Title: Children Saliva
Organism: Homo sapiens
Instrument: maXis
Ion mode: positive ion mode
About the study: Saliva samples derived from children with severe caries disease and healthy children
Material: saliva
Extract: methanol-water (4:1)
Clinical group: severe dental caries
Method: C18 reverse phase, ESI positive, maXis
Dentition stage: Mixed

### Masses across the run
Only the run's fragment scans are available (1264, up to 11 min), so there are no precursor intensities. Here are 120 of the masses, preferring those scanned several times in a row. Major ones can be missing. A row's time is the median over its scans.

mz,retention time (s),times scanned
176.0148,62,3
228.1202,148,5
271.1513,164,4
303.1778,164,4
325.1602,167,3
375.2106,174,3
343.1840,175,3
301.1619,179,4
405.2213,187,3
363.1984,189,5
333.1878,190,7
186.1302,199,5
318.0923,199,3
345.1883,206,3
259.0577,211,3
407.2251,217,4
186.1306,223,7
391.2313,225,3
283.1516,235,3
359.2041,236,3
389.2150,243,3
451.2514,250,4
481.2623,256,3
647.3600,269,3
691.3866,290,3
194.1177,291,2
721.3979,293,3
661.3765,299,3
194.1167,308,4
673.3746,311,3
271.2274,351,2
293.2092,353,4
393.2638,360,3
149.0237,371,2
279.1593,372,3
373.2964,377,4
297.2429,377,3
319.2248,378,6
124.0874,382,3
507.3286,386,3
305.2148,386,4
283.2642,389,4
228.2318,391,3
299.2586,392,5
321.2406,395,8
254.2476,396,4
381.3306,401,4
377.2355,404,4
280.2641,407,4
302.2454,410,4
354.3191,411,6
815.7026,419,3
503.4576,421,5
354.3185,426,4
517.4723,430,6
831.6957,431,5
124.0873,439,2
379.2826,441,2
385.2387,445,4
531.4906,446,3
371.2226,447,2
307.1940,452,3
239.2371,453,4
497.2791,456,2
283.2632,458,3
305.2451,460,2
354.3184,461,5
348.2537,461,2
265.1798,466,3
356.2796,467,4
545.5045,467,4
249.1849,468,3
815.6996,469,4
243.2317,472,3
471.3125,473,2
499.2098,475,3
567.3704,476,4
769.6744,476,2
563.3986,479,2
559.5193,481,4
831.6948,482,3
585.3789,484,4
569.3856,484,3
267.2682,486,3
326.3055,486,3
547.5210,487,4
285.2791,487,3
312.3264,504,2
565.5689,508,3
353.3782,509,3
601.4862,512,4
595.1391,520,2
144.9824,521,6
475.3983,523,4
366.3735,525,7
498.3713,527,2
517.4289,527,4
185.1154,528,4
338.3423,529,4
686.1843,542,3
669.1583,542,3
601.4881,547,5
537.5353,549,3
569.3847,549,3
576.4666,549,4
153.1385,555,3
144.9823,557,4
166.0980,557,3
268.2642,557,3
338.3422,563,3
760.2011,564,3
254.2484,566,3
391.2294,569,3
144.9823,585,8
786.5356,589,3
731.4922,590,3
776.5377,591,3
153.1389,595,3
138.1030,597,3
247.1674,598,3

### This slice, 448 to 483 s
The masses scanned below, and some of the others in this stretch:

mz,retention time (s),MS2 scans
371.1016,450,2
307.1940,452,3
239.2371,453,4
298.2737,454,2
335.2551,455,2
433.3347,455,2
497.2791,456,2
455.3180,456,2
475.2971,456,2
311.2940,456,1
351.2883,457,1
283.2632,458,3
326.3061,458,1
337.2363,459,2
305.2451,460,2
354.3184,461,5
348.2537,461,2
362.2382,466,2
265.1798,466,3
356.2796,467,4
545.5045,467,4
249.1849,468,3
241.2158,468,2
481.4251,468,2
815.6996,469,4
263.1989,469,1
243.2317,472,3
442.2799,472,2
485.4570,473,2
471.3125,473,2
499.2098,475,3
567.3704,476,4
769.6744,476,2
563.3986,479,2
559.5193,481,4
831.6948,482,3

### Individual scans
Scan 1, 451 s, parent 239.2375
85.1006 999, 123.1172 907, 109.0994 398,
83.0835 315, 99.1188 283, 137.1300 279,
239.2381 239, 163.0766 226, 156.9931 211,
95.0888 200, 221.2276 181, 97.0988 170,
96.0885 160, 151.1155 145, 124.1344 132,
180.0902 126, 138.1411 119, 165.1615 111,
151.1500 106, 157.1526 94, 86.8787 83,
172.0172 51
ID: Likely formula C16H30O ([M+H]+, ion C16H31O+). Much of the strong signal is not assigned to this ion.

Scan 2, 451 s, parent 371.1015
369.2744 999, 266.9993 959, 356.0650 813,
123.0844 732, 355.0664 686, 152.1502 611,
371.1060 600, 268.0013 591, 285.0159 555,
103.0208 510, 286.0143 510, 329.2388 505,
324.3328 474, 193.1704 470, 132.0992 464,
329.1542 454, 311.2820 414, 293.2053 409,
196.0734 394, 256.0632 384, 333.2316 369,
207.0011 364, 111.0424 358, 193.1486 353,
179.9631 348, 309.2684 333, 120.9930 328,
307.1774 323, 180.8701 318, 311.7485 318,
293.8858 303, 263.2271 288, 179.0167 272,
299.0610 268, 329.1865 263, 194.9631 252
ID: Reads as siloxane background ion. This scan alone may not settle the call.

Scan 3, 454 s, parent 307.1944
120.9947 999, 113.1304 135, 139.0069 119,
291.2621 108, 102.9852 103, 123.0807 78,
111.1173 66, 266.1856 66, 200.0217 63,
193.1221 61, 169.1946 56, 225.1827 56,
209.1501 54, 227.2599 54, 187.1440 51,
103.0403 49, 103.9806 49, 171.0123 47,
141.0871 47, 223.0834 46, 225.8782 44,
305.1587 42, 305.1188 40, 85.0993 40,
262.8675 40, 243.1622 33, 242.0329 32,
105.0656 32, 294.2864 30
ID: Best ion formula, uncertain: C15H31O4S+.
Peak formulas, by exact mass: 102.9852 C3H3O2S+; 111.1173 C8H15+ (loss of C7H16O4S); 120.9947 C3H5O3S+ (loss of C12H26O); 123.0807 C8H11O+; 139.0069 C3H7O4S+ (loss of C12H24); 169.1946 C12H25+ (loss of C3H6O4S); 193.1221 C12H17O2+

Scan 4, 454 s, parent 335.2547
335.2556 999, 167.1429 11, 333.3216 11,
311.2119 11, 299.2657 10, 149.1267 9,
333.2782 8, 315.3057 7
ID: Best ion formula, uncertain: C19H36NaO3+. Another ion of the same compound would help confirm this.

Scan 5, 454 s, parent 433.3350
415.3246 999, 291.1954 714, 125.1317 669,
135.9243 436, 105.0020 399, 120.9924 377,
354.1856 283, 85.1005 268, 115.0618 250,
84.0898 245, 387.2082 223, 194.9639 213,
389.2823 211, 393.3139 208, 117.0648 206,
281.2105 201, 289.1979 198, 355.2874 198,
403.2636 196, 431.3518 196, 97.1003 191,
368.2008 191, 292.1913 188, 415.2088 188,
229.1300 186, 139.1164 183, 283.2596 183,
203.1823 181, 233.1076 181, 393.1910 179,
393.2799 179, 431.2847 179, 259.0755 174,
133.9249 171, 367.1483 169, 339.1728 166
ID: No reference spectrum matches. Formula: undetermined. Losses from the precursor: H2O to 415.3246, C6H6 to 355.2874. Small ions: 125.1317 C9H17+, 117.0648 C4H9N2O2+, 97.1003 C7H13+, 85.1005 C6H13+.

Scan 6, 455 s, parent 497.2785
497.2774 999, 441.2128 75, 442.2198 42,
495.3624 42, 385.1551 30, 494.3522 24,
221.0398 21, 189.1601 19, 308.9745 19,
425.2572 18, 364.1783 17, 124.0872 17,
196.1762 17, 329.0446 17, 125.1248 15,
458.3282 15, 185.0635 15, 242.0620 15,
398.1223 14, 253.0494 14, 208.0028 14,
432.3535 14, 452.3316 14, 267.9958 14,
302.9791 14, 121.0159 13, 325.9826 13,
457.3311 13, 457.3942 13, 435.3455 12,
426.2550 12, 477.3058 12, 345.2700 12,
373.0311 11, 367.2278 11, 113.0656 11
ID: The ion is C28H43NaO4P+. Another ion of the same compound would help confirm this.

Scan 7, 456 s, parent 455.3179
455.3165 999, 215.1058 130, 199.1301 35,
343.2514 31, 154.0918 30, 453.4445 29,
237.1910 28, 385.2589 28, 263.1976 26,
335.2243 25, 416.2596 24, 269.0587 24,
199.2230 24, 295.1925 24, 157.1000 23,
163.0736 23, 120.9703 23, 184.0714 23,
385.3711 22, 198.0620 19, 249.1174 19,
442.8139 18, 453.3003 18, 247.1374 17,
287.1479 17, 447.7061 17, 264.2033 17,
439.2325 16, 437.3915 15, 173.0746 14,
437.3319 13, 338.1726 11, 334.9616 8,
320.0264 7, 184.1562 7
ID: Best ion formula, uncertain: C29H43O4+. This scan alone may not settle the call.

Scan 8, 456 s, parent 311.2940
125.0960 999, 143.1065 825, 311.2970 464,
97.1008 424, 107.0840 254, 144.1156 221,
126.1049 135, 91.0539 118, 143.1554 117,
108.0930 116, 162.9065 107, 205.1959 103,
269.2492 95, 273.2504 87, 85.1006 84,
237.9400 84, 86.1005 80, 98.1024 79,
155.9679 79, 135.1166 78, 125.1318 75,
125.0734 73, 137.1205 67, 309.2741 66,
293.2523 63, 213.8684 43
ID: Likely formula C20H38O2 ([M+H]+, ion C20H39O2+).
Peak formulas, by exact mass: 85.1006 C6H13+; 91.0539 C7H7+; 97.1008 C7H13+; 125.0960 C8H13O+ (loss of C12H26O); 125.1318 C9H17+ (loss of C11H22O2); 135.1166 C10H15+; 143.1065 C8H15O2+ (loss of C12H24); 269.2492 C17H33O2+ (loss of C3H6); 311.2970 precursor

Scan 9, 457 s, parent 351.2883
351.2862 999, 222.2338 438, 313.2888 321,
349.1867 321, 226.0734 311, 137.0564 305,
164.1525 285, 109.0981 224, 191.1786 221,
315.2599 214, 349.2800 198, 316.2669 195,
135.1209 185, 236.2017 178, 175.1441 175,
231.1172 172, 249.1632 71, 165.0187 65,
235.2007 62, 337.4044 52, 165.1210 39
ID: Best ion formula, uncertain: C20H40NaO3+. Another ion of the same compound would help confirm this.

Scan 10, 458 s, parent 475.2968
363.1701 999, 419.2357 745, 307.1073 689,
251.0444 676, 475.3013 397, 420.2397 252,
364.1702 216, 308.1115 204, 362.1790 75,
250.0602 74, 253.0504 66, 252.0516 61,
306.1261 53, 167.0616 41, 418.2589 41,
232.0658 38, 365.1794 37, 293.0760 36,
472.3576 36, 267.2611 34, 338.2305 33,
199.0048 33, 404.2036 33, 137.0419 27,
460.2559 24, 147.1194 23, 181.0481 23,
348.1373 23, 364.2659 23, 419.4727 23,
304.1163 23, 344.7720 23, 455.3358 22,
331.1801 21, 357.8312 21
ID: Likely formula C28H43O4P ([M+H]+, ion C28H44O4P+).
Peak formulas, by exact mass: 307.1073 C16H20O4P+ (loss of C12H24); 363.1701 C20H28O4P+ (loss of C8H16); 419.2357 C24H36O4P+ (loss of C4H8); 475.3013 precursor

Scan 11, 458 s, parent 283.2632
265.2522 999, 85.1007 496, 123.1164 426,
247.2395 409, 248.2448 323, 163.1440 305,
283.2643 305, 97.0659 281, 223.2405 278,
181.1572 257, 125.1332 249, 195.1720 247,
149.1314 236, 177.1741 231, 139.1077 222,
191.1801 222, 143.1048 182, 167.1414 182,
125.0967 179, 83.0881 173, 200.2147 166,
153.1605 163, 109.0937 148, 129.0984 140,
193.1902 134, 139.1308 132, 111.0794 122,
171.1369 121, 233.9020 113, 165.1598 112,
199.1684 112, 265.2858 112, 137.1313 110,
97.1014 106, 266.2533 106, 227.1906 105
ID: The ion is C18H35O2+.

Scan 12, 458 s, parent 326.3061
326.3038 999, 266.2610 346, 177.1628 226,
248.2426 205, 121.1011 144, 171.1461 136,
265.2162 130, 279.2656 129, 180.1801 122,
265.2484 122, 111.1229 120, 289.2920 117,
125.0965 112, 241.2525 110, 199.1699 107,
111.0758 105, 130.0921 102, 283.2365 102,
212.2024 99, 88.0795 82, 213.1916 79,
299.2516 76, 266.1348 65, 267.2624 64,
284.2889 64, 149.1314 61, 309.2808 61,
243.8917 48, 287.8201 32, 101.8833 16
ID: The ion is C20H40NO2+.

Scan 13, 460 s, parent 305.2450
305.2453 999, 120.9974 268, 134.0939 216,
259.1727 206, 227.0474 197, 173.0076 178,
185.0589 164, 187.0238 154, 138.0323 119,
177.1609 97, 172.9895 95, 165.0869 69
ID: The ion is C18H34NaO2+. Another ion of the same compound would help confirm this.

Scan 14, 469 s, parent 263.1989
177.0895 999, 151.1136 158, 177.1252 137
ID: Best ion formula, uncertain: C15H28NaO2+. Another ion of the same compound would help confirm this.
Peak formulas, by exact mass: 177.0895 C9H14NaO2+ (loss of C6H14); 177.1252 C10H18NaO+ (loss of C5H10O)

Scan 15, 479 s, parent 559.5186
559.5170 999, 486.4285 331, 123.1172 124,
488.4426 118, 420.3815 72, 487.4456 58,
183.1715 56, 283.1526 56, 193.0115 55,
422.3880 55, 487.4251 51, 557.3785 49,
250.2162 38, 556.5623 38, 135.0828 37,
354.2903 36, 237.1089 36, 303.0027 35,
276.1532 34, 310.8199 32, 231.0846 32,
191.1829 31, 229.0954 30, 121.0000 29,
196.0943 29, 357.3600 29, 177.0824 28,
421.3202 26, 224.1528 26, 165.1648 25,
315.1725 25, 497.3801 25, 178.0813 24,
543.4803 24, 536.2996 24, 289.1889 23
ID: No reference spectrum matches. Candidate ion formulas, none certain: C36H67N2O2+ 0.23. Small ions: 165.1648 C12H21+, 123.1172 C9H15+.

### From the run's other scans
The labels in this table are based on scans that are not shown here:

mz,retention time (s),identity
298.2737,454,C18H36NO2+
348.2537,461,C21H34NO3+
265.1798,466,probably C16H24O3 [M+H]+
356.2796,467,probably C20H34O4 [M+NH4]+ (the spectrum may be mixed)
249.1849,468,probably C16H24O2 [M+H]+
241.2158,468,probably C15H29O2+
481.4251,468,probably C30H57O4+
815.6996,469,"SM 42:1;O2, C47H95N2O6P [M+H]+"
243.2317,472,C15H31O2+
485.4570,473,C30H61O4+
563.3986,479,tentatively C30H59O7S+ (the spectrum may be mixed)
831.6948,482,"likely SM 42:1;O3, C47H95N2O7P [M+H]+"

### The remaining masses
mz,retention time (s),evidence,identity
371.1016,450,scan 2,probably a siloxane background ion
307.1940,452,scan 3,tentatively C15H31O4S+
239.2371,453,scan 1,probably C16H30O [M+H]+ (the spectrum may be mixed)
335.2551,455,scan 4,tentatively C19H36NaO3+
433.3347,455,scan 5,unknown
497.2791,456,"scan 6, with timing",probably [M+Na]+ of the molecule that gives 475.2971 (C28H43O4P)
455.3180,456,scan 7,tentatively C29H43O4+
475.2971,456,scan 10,probably C28H43O4P [M+H]+
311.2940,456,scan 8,probably C20H38O2 [M+H]+
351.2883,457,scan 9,tentatively C20H40NaO3+
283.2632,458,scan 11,probably C18H35O2+
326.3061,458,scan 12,probably C20H40NO2+
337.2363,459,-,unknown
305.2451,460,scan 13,probably C18H34NaO2+
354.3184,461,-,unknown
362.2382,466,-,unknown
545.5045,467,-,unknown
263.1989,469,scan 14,tentatively C15H28NaO2+
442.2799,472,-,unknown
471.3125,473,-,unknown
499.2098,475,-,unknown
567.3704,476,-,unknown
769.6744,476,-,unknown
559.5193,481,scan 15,unknown

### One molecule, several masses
- At 456 s, 2 masses probably come from one molecule, C28H43O4P: 475.2971 [M+H]+ and 497.2791 [M+Na]+.